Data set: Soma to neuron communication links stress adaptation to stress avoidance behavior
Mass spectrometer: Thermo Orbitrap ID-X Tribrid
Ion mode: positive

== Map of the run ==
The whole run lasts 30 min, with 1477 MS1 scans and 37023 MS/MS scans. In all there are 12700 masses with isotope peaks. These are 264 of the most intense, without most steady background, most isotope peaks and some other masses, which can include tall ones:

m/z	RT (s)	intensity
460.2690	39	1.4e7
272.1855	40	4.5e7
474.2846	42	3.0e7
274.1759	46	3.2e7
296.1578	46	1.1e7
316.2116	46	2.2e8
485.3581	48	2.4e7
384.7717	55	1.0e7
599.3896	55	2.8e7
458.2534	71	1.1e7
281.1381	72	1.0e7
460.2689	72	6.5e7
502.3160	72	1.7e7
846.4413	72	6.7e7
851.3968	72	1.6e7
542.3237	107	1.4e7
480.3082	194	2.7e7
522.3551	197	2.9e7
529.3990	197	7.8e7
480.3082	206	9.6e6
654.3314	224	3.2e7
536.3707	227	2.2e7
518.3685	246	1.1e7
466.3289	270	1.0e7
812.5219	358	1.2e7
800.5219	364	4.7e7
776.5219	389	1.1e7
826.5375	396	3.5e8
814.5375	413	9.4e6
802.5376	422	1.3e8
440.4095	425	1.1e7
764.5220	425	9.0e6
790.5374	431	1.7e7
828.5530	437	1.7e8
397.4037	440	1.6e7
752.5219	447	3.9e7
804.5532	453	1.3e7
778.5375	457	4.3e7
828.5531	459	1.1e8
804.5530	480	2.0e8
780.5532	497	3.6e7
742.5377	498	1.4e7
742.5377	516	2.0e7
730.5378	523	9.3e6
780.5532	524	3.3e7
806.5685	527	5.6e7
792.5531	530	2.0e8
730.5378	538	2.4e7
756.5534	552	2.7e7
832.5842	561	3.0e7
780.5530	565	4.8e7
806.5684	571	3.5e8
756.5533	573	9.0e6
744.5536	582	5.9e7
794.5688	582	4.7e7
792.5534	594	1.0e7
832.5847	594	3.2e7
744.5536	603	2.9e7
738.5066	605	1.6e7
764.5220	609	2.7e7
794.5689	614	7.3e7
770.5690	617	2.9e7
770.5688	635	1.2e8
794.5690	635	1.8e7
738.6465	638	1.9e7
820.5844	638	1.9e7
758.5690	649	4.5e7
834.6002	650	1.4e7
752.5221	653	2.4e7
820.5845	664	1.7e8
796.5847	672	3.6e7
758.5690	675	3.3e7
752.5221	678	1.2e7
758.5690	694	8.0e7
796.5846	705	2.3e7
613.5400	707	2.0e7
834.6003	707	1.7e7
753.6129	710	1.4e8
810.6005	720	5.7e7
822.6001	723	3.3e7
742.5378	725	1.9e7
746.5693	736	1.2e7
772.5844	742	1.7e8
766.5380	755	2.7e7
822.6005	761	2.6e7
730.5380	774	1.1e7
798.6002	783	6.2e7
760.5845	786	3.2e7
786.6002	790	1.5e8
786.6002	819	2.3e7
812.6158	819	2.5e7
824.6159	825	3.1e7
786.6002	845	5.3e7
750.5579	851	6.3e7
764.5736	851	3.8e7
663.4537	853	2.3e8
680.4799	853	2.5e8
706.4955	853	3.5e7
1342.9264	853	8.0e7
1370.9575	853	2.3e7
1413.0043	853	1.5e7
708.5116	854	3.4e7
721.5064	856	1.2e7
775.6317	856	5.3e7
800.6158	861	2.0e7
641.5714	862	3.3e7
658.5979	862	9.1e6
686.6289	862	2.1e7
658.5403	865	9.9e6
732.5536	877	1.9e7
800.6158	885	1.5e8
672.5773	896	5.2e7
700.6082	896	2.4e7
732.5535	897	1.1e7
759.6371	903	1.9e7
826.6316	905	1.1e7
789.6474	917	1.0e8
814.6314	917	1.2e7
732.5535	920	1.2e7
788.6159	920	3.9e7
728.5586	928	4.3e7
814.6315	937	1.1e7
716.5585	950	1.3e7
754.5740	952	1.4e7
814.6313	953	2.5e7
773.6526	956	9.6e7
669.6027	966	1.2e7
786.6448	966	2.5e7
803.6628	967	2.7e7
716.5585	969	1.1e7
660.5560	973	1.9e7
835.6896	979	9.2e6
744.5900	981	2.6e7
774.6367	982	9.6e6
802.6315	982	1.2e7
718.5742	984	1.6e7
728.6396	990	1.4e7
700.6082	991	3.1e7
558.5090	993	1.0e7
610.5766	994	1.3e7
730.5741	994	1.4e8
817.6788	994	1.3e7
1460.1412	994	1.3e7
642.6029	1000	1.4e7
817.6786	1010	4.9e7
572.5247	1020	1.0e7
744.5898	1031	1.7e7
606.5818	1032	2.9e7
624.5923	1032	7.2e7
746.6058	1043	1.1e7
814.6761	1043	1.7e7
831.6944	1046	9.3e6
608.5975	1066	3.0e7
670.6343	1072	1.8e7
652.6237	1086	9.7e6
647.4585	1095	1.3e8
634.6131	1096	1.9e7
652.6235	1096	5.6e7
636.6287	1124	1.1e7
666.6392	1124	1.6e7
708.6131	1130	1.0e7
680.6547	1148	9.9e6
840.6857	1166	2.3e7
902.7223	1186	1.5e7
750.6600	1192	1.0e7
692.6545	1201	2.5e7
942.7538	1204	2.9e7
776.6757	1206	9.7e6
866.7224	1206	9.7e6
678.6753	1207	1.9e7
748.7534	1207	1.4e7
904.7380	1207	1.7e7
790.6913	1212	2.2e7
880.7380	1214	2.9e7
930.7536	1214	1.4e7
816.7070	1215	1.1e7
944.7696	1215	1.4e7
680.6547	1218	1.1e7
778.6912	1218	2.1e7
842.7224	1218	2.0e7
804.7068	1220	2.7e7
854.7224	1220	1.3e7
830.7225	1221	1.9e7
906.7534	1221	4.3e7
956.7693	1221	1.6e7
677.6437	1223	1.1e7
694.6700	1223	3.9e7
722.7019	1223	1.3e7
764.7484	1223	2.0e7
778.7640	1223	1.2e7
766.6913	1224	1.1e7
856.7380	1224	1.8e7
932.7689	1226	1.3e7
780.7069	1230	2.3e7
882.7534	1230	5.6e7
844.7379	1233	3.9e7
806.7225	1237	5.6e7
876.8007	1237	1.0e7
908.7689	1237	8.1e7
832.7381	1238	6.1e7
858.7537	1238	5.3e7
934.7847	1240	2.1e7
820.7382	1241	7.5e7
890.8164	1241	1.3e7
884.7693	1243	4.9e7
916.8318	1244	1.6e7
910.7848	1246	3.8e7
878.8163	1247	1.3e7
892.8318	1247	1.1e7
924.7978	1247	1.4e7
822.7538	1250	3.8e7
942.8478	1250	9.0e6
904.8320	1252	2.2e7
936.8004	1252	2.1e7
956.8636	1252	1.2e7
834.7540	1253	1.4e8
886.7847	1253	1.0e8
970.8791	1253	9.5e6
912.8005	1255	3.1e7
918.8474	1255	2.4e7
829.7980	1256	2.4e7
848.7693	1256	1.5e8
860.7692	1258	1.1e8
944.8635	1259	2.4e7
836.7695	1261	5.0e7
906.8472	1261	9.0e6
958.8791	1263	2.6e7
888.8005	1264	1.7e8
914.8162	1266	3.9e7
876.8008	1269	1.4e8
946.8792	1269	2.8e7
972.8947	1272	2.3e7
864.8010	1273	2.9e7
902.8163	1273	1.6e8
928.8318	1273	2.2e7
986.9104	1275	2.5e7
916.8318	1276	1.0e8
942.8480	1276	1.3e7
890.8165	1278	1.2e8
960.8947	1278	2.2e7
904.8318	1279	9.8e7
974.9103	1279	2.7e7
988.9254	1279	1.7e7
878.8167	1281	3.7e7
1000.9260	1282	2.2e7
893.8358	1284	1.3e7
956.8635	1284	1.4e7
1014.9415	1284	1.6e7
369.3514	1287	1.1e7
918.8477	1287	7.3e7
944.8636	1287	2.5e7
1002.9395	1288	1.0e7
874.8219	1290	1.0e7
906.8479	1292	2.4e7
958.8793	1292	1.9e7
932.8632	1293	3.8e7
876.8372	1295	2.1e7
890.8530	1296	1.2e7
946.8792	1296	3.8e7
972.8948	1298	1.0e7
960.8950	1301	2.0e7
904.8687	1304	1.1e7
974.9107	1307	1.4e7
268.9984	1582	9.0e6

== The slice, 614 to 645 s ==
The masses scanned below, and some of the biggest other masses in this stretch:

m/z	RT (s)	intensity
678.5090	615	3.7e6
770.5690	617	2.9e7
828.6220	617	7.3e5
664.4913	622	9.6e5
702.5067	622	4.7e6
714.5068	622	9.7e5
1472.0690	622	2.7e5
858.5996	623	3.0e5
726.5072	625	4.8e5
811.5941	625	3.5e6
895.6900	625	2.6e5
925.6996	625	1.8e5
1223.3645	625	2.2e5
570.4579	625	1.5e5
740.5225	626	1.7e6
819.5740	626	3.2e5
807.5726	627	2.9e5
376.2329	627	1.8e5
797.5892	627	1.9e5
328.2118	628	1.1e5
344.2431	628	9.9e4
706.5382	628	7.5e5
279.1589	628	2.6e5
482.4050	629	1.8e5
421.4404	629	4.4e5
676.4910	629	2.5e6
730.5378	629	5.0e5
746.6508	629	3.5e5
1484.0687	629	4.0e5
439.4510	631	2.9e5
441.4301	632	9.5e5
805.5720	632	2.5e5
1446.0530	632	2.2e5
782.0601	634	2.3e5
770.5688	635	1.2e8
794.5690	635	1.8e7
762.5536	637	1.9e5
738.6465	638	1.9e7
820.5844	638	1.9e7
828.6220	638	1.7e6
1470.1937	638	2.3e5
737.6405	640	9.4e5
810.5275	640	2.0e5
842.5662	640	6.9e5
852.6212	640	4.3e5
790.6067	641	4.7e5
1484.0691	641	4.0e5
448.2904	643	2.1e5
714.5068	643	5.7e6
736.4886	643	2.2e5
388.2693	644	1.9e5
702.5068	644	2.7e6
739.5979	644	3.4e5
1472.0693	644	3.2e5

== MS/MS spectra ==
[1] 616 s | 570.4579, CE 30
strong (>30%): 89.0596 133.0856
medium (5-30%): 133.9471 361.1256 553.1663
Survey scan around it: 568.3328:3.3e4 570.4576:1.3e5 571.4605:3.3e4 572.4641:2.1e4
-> C29H64NO9+; most likely C29H60O9 as [M+NH4]+. No structure assigned. This scan alone may not settle the call.
Structure candidates for C29H60O9 [M+NH4]+, most likely first: CCCCCCCCCCCCCOCCOCCOCCOCCOCCOCCOCCOCCO (23%) | CC(C)CCCCCCCCCCOCCOCCOCCOCCOCCOCCOCCOCCO (3%) | not listed (74%)
Fragment ions: m/z 133.0856 C6H13O3+ | m/z 89.0596 C4H9O2+

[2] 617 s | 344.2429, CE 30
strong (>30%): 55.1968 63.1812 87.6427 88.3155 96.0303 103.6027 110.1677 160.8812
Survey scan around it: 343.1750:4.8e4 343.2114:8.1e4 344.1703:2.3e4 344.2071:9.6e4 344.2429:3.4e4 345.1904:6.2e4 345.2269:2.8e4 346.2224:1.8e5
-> Tentative composition C18H34NO5+. This scan alone may not settle the call. Much of the strong signal is not assigned to this ion. The spectrum may be mixed.

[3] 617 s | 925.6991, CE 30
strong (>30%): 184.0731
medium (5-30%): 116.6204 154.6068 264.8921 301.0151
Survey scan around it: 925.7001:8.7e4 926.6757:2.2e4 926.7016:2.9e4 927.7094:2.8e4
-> Likely the lipid PC 44:5;O (C52H94NO9P, [M+NH4]+).
Fragment ions: m/z 184.0731 C5H15NO4P+

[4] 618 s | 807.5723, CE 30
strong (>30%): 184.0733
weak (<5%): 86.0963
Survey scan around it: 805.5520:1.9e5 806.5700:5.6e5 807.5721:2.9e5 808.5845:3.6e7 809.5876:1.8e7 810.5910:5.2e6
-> Likely the lipid PC 38:6 (C46H80NO8P, [M+H]+). What was isolated is the M+1 isotope of that ion.

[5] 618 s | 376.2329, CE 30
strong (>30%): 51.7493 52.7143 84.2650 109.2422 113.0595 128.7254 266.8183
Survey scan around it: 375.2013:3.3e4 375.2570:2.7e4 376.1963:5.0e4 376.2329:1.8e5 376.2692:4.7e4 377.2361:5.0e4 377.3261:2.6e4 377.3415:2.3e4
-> Tentative composition C18H34NO7+. This scan alone may not settle the call. Much of the strong signal is not assigned to this ion.

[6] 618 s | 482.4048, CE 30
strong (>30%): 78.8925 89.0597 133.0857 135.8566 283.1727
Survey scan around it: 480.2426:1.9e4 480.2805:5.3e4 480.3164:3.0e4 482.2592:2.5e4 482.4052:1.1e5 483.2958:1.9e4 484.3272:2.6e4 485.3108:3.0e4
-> C25H56NO7+; most likely C25H52O7 as [M+NH4]+. No structure assigned. Likely class: Organooxygen compounds. This scan alone may not settle the call.
Structure candidates for C25H52O7 [M+NH4]+, most likely first: CCCCCCCCCCCCCOCCOCCOCCOCCOCCOCCO (34%) | not listed (66%)

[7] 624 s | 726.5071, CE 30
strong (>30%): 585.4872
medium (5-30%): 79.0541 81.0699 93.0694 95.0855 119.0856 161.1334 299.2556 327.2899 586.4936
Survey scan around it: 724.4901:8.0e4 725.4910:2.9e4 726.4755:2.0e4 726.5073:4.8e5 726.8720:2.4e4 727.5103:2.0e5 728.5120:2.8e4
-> Lipid: PE 35:4 (C40H72NO8P, [M+H]+). Sum composition; the individual chains are not resolved.
Fragment ions: m/z 585.4872 C38H65O4+ (C2H8NO4P lost) | m/z 119.0856 C9H11+ | m/z 95.0855 C7H11+ | m/z 93.0694 C7H9+ | m/z 81.0699 C6H9+ | m/z 79.0541 C6H7+

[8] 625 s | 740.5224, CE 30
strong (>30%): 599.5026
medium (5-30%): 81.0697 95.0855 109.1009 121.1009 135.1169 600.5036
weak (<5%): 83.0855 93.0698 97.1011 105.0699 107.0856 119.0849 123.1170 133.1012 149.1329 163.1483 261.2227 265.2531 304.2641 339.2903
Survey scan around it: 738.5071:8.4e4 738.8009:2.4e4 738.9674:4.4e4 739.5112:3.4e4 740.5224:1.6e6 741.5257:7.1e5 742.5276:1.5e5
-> phosphatidylethanolamine; PE 36:4; C41H74NO8P; [M+H]+.
Fragment ions: m/z 599.5026 C39H67O4+ (C2H8NO4P lost) | m/z 265.2531 C18H33O+ | m/z 135.1169 C10H15+ | m/z 121.1009 C9H13+ | m/z 109.1009 C8H13+ | m/z 107.0856 C8H11+ | m/z 95.0855 C7H11+ | m/z 93.0698 C7H9+ | m/z 83.0855 C6H11+ | m/z 81.0697 C6H9+

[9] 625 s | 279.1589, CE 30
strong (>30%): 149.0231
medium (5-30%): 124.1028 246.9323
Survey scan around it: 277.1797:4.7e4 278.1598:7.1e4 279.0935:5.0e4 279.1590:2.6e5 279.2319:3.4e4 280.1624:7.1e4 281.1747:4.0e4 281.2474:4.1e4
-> Ion formula C16H23O4+; adduct and structure open. Likely class: Benzene and substituted derivatives.
Structure candidates for C16H22O4 [M+H]+, most likely first: Dibutyl phthalate, CCCCOC(=O)c1ccccc1C(=O)OCCCC (26%) | Octyl hydrogen phthalate, CCCCCCCCOC(=O)c1ccccc1C(=O)O (5%) | Diisobutyl phthalate, CC(C)COC(=O)c1ccccc1C(=O)OCC(C)C (5%) | not listed (64%)
Fragment ions: m/z 149.0231 C8H5O3+ (C8H18O lost)

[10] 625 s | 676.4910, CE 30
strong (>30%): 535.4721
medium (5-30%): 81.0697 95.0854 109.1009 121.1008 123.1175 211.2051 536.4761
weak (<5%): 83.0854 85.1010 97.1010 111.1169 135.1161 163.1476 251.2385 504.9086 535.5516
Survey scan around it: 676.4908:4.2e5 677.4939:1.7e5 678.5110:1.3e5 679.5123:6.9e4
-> Lipid: PE 31:1 (C36H70NO8P, [M+H]+). Only the total of carbons and double bonds is known.
Fragment ions: m/z 535.4721 C34H63O4+ (C2H8NO4P lost) | m/z 211.2051 C14H27O+ | m/z 123.1175 C9H15+ | m/z 121.1008 C9H13+ | m/z 109.1009 C8H13+ | m/z 97.1010 C7H13+ | m/z 95.0854 C7H11+ | m/z 81.0697 C6H9+

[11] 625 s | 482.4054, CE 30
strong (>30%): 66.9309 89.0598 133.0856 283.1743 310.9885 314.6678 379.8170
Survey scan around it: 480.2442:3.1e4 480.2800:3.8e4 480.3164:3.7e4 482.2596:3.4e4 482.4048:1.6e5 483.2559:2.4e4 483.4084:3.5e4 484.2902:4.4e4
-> C25H56NO7+; most likely C25H52O7 as [M+NH4]+. No structure assigned. Likely class: Organooxygen compounds.
Fragment ions: m/z 283.1743 C12H27O7+ (C13H29N lost)

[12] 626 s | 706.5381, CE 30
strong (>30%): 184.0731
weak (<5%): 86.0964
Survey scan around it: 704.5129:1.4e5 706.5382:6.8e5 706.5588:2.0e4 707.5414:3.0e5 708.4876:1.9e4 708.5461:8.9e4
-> PC 30:0, C38H76NO8P, [M+H]+; phosphatidylcholine by its class-specific fragments. Sum composition; the individual chains are not resolved.
Fragment ions: m/z 184.0731 C5H15NO4P+

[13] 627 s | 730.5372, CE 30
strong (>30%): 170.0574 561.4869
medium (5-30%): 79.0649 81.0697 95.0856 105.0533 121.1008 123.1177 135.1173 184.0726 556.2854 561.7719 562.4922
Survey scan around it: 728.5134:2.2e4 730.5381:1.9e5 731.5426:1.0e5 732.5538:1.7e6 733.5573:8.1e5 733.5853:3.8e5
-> C40H77NO8P+; most likely C40H76NO8P as [M+H]+. No structure assigned. Likely class: Glycerophospholipids.
Structure candidates for C40H76NO8P [M+H]+, most likely first: PE-NMe2(18:2(9Z,12Z)/15:0), CCCCCC=CCC=CCCCCCCCC(=O)OCC(COP(=O)(O)OCCN(C)C)OC(=O)CCCCCCCCCCCCCC (29%) | PE-NMe2(15:0/18:2(9Z,12Z)), CCCCCC=CCC=CCCCCCCCC(=O)OC(COC(=O)CCCCCCCCCCCCCC)COP(=O)(O)OCCN(C)C (27%) | not listed (44%)
Fragment ions: m/z 561.4869 C36H65O4+ (C4H12NO4P lost) | m/z 184.0726 C5H15NO4P+ | m/z 170.0574 C4H13NO4P+ | m/z 135.1173 C10H15+ | m/z 121.1008 C9H13+ | m/z 95.0856 C7H11+ | m/z 81.0697 C6H9+

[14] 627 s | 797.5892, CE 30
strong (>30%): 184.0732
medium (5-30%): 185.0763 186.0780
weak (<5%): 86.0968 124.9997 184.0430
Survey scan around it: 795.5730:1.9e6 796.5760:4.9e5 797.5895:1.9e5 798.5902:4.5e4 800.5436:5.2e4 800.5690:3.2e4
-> Tentative composition C45H83NO8P+.

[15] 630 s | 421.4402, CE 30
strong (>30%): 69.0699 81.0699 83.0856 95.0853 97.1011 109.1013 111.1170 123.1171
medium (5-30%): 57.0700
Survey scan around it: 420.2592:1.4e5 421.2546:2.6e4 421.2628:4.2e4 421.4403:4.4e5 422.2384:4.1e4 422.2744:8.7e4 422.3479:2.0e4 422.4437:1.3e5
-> C29H57O+; most likely C29H56O as [M+H]+. No structure assigned.
Structure candidates for C29H56O [M+H]+, most likely first: nonacosa-20,23-dien-11-ol, CCCCCC=CCC=CCCCCCCCCC(O)CCCCCCCCCC (20%) | nonacosa-20,23-dien-10-ol, CCCCCC=CCC=CCCCCCCCCCC(O)CCCCCCCCC (15%) | cyclononacosanone, O=C1CCCCCCCCCCCCCCCCCCCCCCCCCCCC1 (4%) | not listed (61%)
Fragment ions: m/z 123.1171 C9H15+ | m/z 111.1170 C8H15+ | m/z 109.1013 C8H13+ | m/z 97.1011 C7H13+ | m/z 95.0853 C7H11+ | m/z 83.0856 C6H11+ | m/z 81.0699 C6H9+ | m/z 69.0699 C5H9+ | m/z 57.0700 C4H9+

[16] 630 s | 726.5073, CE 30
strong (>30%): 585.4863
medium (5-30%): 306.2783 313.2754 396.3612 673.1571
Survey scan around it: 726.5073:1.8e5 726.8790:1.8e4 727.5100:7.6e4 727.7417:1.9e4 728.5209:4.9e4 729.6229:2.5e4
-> Level 3: PE 35:4 | C40H72NO8P | [M+H]+.
Fragment ions: m/z 585.4863 C38H65O4+ (C2H8NO4P lost) | m/z 396.3612 C28H46N+ | m/z 313.2754 C22H35N+• | m/z 306.2783 C20H36NO+

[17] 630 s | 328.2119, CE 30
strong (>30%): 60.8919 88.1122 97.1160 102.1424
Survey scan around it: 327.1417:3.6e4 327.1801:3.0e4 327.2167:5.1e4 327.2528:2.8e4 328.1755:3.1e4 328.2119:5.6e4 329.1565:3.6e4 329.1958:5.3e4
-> Tentative composition C17H30NO5+. This scan alone may not settle the call. Much of the strong signal is not assigned to this ion. The spectrum may be mixed.

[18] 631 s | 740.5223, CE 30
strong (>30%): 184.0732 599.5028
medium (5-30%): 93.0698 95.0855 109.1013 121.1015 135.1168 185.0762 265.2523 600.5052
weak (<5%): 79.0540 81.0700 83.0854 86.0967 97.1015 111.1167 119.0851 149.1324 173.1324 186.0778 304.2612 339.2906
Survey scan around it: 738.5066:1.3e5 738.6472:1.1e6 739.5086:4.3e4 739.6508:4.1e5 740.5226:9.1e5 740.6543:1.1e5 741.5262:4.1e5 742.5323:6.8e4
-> Ion formula C41H75NO8P+; adduct and structure open. Likely class: Glycerophospholipids.
Fragment ions: m/z 599.5028 C39H67O4+ (C2H8NO4P lost) | m/z 265.2523 C18H33O+ | m/z 184.0732 C5H15NO4P+ | m/z 135.1168 C10H15+ | m/z 121.1015 C9H13+ | m/z 109.1013 C8H13+ | m/z 95.0855 C7H11+ | m/z 93.0698 C7H9+ | m/z 83.0854 C6H11+ | m/z 81.0700 C6H9+

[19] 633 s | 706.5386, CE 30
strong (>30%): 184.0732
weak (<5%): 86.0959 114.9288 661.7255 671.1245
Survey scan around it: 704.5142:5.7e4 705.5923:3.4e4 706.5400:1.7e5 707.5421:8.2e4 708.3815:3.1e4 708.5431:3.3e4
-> [M+H]+ of PC 30:0, C38H76NO8P (rule-based lipid annotation).
Fragment ions: m/z 184.0732 C5H15NO4P+

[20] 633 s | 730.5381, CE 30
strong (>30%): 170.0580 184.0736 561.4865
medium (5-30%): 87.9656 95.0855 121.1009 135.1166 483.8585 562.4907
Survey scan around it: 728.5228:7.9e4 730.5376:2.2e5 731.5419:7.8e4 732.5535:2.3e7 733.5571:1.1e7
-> C40H77NO8P+; most likely C40H76NO8P as [M+H]+. No structure assigned. Likely class: Glycerophospholipids.
Structure candidates for C40H76NO8P [M+H]+, most likely first: PE-NMe2(18:2(9Z,12Z)/15:0), CCCCCC=CCC=CCCCCCCCC(=O)OCC(COP(=O)(O)OCCN(C)C)OC(=O)CCCCCCCCCCCCCC (29%) | PE-NMe2(15:0/18:2(9Z,12Z)), CCCCCC=CCC=CCCCCCCCC(=O)OC(COC(=O)CCCCCCCCCCCCCC)COP(=O)(O)OCCN(C)C (27%) | not listed (44%)
Fragment ions: m/z 561.4865 C36H65O4+ (C4H12NO4P lost) | m/z 184.0736 C5H15NO4P+ | m/z 170.0580 C4H13NO4P+ | m/z 135.1166 C10H15+ | m/z 121.1009 C9H13+ | m/z 95.0855 C7H11+

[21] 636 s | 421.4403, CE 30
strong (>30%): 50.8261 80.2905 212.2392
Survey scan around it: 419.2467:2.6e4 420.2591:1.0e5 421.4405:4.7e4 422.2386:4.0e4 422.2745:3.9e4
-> Tentative composition C29H57O+. This scan alone may not settle the call. Much of the strong signal is not assigned to this ion.

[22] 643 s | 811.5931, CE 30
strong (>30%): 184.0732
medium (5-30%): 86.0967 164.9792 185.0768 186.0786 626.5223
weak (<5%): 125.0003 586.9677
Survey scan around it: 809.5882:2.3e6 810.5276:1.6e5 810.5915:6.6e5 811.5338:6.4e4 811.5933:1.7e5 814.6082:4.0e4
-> Tentative composition C45H84N2O8P+. Another ion of the same compound would help confirm this.
Fragment ions: m/z 184.0732 C5H15NO4P+ | m/z 125.0003 C2H6O4P+ | m/z 86.0967 C5H12N+

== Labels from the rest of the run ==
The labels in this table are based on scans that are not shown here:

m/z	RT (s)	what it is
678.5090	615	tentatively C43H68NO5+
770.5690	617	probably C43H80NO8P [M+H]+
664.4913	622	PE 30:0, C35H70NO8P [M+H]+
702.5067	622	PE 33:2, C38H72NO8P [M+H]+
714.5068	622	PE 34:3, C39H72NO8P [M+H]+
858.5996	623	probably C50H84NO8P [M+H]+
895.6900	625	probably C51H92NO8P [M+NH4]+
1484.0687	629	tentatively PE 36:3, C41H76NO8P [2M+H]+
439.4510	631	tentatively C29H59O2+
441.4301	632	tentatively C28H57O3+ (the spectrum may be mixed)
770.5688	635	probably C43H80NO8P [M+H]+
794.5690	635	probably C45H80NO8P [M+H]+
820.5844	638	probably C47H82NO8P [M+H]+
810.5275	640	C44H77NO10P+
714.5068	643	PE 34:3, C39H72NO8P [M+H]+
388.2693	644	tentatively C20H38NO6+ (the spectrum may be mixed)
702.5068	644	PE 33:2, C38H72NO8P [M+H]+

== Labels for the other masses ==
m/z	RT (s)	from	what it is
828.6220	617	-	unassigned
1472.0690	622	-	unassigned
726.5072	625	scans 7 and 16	PE 35:4, C40H72NO8P [M+H]+
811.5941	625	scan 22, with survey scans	probably an isotope peak of 808.5845, and not the ion that its scan alone suggests
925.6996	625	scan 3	likely PC 44:5;O, C52H94NO9P [M+NH4]+
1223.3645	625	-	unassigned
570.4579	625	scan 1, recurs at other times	probably C29H60O9 [M+NH4]+ (perhaps background, or a peak's tail)
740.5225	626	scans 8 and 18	PE 36:4, C41H74NO8P [M+H]+
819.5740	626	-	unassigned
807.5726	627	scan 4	perhaps an isotope peak of C46H81NO8P+
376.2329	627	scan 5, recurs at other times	tentatively C18H34NO7+ (the spectrum may be mixed) (perhaps background, or a peak's tail)
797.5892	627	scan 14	perhaps an isotope peak of C45H83NO8P+
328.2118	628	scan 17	tentatively C17H30NO5+ (the spectrum may be mixed)
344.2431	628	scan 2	tentatively C18H34NO5+ (the spectrum may be mixed)
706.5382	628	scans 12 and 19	PC 30:0, C38H76NO8P [M+H]+
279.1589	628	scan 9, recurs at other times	C16H23O4+ (perhaps background, or a peak's tail)
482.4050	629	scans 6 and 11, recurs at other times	probably C25H52O7 [M+NH4]+ (perhaps background, or a peak's tail)
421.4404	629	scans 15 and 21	probably C29H56O [M+H]+
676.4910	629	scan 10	PE 31:1, C36H70NO8P [M+H]+
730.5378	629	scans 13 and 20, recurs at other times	probably C40H76NO8P [M+H]+ (perhaps background, or a peak's tail)
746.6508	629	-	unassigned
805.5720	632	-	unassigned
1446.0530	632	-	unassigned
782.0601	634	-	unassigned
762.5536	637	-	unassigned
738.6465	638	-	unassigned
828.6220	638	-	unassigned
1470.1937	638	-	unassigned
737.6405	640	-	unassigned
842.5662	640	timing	probably [M+Na]+ of the molecule that gives 820.5844 (C47H82NO8P)
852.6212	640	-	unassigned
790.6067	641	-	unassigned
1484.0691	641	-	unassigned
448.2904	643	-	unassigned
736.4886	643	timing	probably [M+Na]+ of the molecule that gives 714.5068 (PE 34:3)
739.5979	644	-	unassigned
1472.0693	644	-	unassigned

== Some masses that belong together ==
- At 638 s, 2 masses probably come from one molecule, C47H82NO8P: 820.5844 [M+H]+ and 842.5662 [M+Na]+.
- At 643 s, 2 masses probably come from one molecule, PE 34:3 (C39H72NO8P): 714.5068 [M+H]+ and 736.4886 [M+Na]+.